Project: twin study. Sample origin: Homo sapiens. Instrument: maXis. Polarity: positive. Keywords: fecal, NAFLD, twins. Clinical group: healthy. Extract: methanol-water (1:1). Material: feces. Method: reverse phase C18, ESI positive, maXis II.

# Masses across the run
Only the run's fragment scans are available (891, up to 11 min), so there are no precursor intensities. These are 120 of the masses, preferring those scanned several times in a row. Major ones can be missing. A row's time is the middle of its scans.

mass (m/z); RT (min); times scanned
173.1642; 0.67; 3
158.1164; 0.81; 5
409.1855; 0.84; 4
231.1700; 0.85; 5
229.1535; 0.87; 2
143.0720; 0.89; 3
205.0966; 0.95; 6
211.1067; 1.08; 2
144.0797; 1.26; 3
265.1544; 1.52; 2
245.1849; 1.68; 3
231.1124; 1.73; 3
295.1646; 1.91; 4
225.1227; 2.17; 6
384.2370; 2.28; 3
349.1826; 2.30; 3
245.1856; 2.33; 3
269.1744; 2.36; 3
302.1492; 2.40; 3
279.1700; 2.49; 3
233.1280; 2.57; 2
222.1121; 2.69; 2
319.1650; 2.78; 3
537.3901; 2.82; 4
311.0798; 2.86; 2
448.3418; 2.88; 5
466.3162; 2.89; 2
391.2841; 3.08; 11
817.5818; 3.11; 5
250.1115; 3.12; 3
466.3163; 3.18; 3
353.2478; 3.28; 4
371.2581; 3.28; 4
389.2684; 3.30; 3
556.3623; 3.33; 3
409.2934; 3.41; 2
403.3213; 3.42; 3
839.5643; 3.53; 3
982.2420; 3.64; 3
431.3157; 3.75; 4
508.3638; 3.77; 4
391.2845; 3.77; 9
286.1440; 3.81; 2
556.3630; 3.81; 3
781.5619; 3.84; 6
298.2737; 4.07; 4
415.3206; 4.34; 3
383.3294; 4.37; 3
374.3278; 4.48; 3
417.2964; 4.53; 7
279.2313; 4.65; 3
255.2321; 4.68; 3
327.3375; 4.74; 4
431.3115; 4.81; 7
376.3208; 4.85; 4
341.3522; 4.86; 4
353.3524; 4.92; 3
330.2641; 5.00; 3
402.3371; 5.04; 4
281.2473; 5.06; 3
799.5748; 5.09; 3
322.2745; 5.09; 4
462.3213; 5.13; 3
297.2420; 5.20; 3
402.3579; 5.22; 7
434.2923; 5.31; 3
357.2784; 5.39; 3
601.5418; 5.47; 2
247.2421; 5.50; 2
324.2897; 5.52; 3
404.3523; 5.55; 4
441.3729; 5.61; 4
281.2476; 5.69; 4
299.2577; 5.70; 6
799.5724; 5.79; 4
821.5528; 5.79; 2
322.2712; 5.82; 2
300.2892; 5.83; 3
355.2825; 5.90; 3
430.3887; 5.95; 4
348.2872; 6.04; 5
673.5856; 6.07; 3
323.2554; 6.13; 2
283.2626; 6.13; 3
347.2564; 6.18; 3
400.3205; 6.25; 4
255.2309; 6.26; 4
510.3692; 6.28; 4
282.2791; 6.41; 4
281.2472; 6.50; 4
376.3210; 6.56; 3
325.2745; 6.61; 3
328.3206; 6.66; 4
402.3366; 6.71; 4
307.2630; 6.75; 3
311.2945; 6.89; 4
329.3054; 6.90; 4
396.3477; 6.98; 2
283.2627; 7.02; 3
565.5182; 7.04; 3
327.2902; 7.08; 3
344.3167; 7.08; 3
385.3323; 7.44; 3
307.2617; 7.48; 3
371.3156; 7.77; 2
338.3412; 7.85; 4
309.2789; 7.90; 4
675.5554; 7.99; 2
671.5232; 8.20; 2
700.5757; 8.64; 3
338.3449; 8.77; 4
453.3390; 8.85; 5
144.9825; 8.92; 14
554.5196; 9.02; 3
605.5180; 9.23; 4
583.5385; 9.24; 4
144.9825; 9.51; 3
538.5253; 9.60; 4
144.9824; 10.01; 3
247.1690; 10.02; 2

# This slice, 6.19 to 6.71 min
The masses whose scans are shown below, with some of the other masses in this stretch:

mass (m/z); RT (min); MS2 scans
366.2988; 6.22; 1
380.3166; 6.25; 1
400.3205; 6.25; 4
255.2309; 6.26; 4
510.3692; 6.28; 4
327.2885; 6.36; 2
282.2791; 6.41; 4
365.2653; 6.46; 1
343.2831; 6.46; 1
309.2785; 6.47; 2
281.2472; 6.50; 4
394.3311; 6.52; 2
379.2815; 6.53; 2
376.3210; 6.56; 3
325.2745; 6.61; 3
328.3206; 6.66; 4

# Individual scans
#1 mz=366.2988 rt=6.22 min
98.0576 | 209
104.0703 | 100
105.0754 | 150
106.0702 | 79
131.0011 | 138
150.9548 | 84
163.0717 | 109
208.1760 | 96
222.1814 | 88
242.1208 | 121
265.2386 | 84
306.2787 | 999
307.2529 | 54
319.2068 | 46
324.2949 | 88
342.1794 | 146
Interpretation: Best ion formula, uncertain: C22H40NO3+. (p = 0.56).
Annotated peaks:
  104.0703 C4H10NO2+
  306.2787 C20H36NO+ (loss of C2H4O2)

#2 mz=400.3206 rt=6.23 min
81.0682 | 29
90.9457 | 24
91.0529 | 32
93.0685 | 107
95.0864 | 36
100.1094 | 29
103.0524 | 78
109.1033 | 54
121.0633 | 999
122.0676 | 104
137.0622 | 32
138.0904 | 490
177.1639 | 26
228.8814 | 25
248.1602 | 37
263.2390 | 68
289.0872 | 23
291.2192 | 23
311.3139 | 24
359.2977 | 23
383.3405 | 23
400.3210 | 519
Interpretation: C26H42NO2+; most likely C26H41NO2 as [M+H]+. No structure assigned. (p = 0.75). Class: Phenols.
Annotated peaks:
  93.0685 C7H9+
  103.0524 C8H7+
  121.0633 C8H9O+
  138.0904 C8H12NO+
  400.3210 precursor

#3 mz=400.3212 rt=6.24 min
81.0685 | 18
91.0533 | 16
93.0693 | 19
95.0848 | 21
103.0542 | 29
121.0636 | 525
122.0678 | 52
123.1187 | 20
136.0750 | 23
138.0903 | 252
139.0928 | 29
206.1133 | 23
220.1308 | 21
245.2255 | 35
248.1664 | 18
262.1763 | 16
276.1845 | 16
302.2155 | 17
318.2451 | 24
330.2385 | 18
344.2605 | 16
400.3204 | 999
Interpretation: C26H42NO2+; most likely C26H41NO2 as [M+H]+. No structure assigned. (p = 0.75). Class: Phenols.
Annotated peaks:
  103.0542 C8H7+
  121.0636 C8H9O+
  136.0750 C8H10NO+
  138.0903 C8H12NO+
  245.2255 C18H29+
  400.3204 precursor

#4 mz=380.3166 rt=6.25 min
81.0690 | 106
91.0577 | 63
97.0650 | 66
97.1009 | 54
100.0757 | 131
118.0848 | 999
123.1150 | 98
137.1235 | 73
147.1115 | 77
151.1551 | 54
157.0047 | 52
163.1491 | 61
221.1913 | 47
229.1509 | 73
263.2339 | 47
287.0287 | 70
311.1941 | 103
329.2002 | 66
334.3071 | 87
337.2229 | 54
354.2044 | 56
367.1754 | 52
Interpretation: C23H42NO3+; most likely C23H41NO3 as [M+H]+. No structure assigned. (p = 0.87). Class: Carboxylic acids and derivatives.
Annotated peaks:
  81.0690 C6H9+
  97.0650 C6H9O+
  97.1009 C7H13+
  100.0757 C5H10NO+
  118.0848 C5H12NO2+
  123.1150 C9H15+
  263.2339 C18H31O+
  334.3071 C22H40NO+ (loss of CH2O2)

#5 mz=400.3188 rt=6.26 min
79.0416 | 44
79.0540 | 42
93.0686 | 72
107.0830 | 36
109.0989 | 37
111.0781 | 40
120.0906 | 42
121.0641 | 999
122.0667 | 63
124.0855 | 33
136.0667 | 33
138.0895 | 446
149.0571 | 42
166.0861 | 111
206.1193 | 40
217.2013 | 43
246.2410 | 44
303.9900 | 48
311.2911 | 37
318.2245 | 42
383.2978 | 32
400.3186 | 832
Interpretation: C26H42NO2+; most likely C26H41NO2 as [M+H]+. No structure assigned. (p = 0.73). Class: Phenols.
Annotated peaks:
  79.0540 C6H7+
  93.0686 C7H9+
  121.0641 C8H9O+
  138.0895 C8H12NO+
  166.0861 C9H12NO2+
  246.2410 C14H32NO2+
  400.3186 precursor

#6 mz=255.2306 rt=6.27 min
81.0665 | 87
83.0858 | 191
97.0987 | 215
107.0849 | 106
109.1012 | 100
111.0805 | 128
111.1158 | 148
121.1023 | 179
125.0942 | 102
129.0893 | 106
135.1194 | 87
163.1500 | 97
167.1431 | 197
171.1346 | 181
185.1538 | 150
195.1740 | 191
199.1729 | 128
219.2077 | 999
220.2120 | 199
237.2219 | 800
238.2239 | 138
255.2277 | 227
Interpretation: Ion formula C16H31O2+; adduct and structure open. (p = 0.99). Class: Lactones.
Possible structures for C16H30O2 [M+H]+ (probability):
  5-hexadecanolide, CCCCCCCCCCCC1CCCC(=O)O1 0.34
  not listed 0.66
Annotated peaks:
  83.0858 C6H11+
  107.0849 C8H11+
  109.1012 C8H13+
  111.0805 C7H11O+
  111.1158 C8H15+
  125.0942 C8H13O+
  129.0893 C7H13O2+
  167.1431 C11H19O+ (loss of C5H12O)
  185.1538 C11H21O2+ (loss of C5H10)
  195.1740 C13H23O+ (loss of C3H8O)
  219.2077 C16H27+ (loss of 2 H2O)
  255.2277 precursor

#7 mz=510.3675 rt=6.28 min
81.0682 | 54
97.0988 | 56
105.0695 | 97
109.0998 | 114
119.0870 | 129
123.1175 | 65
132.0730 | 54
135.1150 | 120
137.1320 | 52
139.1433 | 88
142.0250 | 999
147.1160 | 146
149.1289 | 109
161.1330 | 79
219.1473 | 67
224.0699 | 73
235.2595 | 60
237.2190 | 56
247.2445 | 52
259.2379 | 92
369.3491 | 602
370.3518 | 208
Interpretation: Tentatively CC(C)CCCC(C)C1CCC2C3CC=C4CC(OP(=O)(O)OCCN)CCC4(C)C3CCC12C or a related isomer (C29H52NO4P, [M+H]+). (p = 0.70). Class: Steroids and steroid derivatives.
Possible structures (probability):
  CC(C)CCCC(C)C1CCC2C3CC=C4CC(OP(=O)(O)OCCN)CCC4(C)C3CCC12C as [M+H]+ 0.37
  CC(C)CCCC(C)C1CCC2C3CC=C4CC(OP5(=O)OCCO5)CCC4(C)C3CCC12C as [M+NH4]+ 0.07
  not listed 0.56
Annotated peaks:
  81.0682 C6H9+
  105.0695 C8H9+
  109.0998 C8H13+
  135.1150 C10H15+
  137.1320 C10H17+
  142.0250 C2H9NO4P+
  147.1160 C11H15+
  237.2190 C16H29O+
  369.3491 C27H45+

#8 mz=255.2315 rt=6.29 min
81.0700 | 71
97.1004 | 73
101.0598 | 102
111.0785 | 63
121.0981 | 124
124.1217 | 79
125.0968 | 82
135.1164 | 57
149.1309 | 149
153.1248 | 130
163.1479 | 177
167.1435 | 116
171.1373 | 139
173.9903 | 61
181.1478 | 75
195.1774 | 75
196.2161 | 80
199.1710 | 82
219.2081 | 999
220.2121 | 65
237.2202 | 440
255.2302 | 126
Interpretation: Ion formula C16H31O2+; adduct and structure open. (p = 1.00).
Annotated peaks:
  81.0700 C6H9+
  97.1004 C7H13+
  101.0598 C5H9O2+
  111.0785 C7H11O+
  135.1164 C10H15+
  171.1373 C10H19O2+ (loss of C6H12)
  219.2081 C16H27+ (loss of 2 H2O)
  237.2202 C16H29O+ (loss of H2O)
  255.2302 precursor

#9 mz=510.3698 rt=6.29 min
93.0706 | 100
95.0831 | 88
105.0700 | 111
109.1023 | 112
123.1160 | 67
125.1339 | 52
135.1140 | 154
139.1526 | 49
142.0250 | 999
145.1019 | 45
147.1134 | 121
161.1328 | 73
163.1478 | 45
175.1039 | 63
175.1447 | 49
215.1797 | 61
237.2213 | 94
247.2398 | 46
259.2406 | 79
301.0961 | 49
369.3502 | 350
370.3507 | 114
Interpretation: [M+H]+ of C29H52NO4P; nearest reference CC(C)CCCC(C)C1CCC2C3CC=C4CC(OP(=O)(O)OCCN)CCC4(C)C3CCC12C, or a close isomer.
Annotated peaks:
  105.0700 C8H9+
  123.1160 C9H15+
  142.0250 C2H9NO4P+
  163.1478 C12H19+
  215.1797 C16H23+
  247.2398 C18H31+
  259.2406 C19H31+
  369.3502 C27H45+

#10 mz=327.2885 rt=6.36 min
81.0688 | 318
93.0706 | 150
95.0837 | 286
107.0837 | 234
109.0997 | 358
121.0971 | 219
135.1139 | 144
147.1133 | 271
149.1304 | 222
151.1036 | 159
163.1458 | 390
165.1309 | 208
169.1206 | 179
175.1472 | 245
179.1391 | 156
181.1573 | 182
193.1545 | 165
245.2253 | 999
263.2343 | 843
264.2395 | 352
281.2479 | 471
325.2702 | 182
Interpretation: Ion formula C20H39O3+; adduct and structure open. (p = 0.94).
Annotated peaks:
  81.0688 C6H9+
  107.0837 C8H11+
  109.0997 C8H13+
  149.1304 C11H17+
  169.1206 C10H17O2+
  175.1472 C13H19+
  181.1573 C12H21O+
  245.2253 C18H29+
  263.2343 C18H31O+
  281.2479 C18H33O2+ (loss of C2H6O)

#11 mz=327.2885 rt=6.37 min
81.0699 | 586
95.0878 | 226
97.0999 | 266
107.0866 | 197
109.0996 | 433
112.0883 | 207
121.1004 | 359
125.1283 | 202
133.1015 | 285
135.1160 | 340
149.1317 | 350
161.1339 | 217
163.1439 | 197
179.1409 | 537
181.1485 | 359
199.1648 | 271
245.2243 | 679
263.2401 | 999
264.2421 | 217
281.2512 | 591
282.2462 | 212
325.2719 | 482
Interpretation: Ion formula C20H39O3+; adduct and structure open.

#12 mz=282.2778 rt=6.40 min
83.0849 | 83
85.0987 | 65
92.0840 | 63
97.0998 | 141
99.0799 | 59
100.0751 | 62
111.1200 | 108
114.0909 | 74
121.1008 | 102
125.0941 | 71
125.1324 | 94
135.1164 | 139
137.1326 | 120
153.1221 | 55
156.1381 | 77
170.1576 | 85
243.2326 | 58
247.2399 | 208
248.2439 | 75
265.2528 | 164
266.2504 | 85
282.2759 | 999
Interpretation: Probably FA 18:1 amide, C18H35NO, as [M+H]+. (p = 0.89).
Annotated peaks:
  83.0849 C6H11+
  97.0998 C7H13+
  99.0799 C6H11O+
  100.0751 C5H10NO+
  114.0909 C6H12NO+
  121.1008 C9H13+
  125.1324 C9H17+
  135.1164 C10H15+
  137.1326 C10H17+
  156.1381 C9H18NO+
  247.2399 C18H31+ (loss of H2O + NH3)
  265.2528 C18H33O+ (loss of NH3)
  282.2759 precursor

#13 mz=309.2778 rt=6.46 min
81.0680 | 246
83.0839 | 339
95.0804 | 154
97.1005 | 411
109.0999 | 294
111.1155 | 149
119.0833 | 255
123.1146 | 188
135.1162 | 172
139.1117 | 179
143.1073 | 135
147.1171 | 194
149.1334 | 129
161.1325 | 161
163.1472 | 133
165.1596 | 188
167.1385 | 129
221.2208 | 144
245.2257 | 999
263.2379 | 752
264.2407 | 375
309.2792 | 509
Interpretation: C20H37O2+; most likely C20H36O2 as [M+H]+. No structure assigned. (p = 0.96). Class: Fatty Acyls.
Annotated peaks:
  83.0839 C6H11+
  97.1005 C7H13+
  109.0999 C8H13+
  111.1155 C8H15+
  135.1162 C10H15+
  139.1117 C9H15O+
  147.1171 C11H15+
  161.1325 C12H17+
  163.1472 C12H19+
  245.2257 C18H29+
  309.2792 precursor

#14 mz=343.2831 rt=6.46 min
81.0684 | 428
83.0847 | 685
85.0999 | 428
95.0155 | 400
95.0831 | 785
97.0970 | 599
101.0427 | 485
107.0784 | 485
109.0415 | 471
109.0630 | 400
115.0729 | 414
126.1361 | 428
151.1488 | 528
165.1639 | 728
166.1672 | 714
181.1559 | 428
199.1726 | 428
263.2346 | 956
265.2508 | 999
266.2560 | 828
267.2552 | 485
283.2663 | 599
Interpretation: Best ion formula, uncertain: C20H39O4+. Some main peaks are unassigned, so the spectrum may be mixed.

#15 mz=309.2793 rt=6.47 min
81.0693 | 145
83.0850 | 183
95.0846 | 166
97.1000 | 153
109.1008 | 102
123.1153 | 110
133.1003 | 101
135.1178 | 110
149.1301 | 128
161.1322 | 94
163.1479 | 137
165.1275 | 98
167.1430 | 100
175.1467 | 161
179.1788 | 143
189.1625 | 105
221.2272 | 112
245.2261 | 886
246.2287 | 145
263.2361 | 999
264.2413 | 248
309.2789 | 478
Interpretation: C20H37O2+; most likely C20H36O2 as [M+H]+. No structure assigned. (p = 0.97). Class: Fatty Acyls.
Annotated peaks:
  81.0693 C6H9+
  83.0850 C6H11+
  95.0846 C7H11+
  97.1000 C7H13+
  109.1008 C8H13+
  123.1153 C9H15+
  133.1003 C10H13+
  161.1322 C12H17+
  163.1479 C12H19+
  165.1275 C11H17O+
  167.1430 C11H19O+
  179.1788 C13H23+
  245.2261 C18H29+
  263.2361 C18H31O+ (loss of C2H6O)
  309.2789 precursor

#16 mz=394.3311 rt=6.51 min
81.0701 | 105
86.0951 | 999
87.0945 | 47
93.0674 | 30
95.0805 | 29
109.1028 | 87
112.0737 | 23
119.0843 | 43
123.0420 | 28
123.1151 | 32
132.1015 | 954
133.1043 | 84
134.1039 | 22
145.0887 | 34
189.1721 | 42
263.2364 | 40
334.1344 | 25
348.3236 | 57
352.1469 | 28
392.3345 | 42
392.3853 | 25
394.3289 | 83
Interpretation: A weak lead: FA 18:2 amide of leucine, C24H43NO3, [M+H]+. (p = 0.64).
Annotated peaks:
  81.0701 C6H9+
  86.0951 C5H12N+
  119.0843 C9H11+
  132.1015 C6H14NO2+
  263.2364 C18H31O+
  348.3236 C23H42NO+ (loss of CH2O2)
  394.3289 precursor

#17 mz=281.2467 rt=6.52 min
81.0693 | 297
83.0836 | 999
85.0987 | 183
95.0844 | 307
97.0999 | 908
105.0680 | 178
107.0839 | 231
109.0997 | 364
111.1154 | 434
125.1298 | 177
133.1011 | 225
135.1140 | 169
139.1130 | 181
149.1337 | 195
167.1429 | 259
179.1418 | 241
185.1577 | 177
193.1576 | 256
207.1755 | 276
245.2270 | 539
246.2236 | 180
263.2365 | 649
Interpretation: C18H33O2+; most likely C18H32O2 as [M+H]+. No structure assigned. (p = 0.83).
Annotated peaks:
  81.0693 C6H9+
  95.0844 C7H11+
  97.0999 C7H13+
  105.0680 C8H9+
  107.0839 C8H11+
  109.0997 C8H13+
  111.1154 C8H15+
  133.1011 C10H13+
  167.1429 C11H19O+
  179.1418 C12H19O+
  193.1576 C13H21O+ (loss of C5H12O)
  263.2365 C18H31O+ (loss of H2O)

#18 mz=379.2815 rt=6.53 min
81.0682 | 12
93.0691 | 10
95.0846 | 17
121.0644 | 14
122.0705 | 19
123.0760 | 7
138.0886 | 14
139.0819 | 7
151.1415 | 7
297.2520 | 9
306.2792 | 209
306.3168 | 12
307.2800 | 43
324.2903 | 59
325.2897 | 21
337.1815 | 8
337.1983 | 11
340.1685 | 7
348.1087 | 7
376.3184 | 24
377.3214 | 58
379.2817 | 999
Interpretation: Low-mass fragments fit 95.0846 C7H11+, 93.0691 C7H9+. No confident formula. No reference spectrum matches.

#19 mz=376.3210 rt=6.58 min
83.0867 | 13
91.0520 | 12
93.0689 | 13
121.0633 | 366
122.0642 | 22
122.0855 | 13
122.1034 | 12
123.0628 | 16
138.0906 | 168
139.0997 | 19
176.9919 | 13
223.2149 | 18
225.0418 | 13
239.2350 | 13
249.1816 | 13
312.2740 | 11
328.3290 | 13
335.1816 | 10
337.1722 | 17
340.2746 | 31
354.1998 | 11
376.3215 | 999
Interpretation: C24H42NO2+; most likely C24H41NO2 as [M+H]+. No structure assigned. A better scan would help confirm this. (p = 0.74).
Possible structures for C24H41NO2 [M+H]+ (probability):
  CCCCCCCCCCCCCCCC(=O)NCCc1cccc(O)c1 (in silico) 0.10
  N-[2-(4-hydroxyphenyl)ethyl]hexadecanamide, CCCCCCCCCCCCCCCC(=O)NCCc1ccc(O)cc1 0.05
  not listed 0.85
Annotated peaks:
  121.0633 C8H9O+
  138.0906 C8H12NO+
  376.3215 precursor

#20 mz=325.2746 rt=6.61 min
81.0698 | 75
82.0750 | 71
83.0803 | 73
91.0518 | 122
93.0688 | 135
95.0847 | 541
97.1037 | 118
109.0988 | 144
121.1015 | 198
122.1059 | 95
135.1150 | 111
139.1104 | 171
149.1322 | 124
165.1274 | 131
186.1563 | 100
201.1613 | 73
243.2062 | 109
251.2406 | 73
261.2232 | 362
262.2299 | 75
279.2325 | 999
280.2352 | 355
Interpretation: Best ion formula, uncertain: C20H37O3+. A better scan would help confirm this.

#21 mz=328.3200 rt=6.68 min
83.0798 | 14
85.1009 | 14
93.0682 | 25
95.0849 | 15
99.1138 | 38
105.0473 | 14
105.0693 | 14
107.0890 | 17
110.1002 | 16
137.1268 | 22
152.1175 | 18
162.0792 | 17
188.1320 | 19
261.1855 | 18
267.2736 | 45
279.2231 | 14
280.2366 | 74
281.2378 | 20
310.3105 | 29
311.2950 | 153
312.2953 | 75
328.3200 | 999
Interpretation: Ion formula C20H42NO2+; adduct and structure open.

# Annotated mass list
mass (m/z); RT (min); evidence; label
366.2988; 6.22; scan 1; tentatively C22H40NO3+
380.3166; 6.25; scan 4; probably C23H41NO3 [M+H]+
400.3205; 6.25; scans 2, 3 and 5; probably C26H41NO2 [M+H]+
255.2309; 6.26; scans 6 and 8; C16H31O2+
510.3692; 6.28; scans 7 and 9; tentatively CC(C)CCCC(C)C1CCC2C3CC=C4CC(OP(=O)(O)OCCN)CCC4(C)C3CCC12C or an isomer, C29H52NO4P [M+H]+
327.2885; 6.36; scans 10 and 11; C20H39O3+
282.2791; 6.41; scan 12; likely FA 18:1 amide, C18H35NO [M+H]+, usually a lab contaminant
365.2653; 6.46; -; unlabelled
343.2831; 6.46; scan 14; tentatively C20H39O4+ (the spectrum may be mixed)
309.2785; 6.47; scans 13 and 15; probably C20H36O2 [M+H]+
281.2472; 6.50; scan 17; probably C18H32O2 [M+H]+
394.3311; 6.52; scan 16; tentatively FA 18:2 amide of leucine, C24H43NO3 [M+H]+
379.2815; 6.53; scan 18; unlabelled
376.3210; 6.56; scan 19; probably C24H41NO2 [M+H]+
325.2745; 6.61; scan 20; tentatively C20H37O3+
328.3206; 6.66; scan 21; probably C20H42NO2+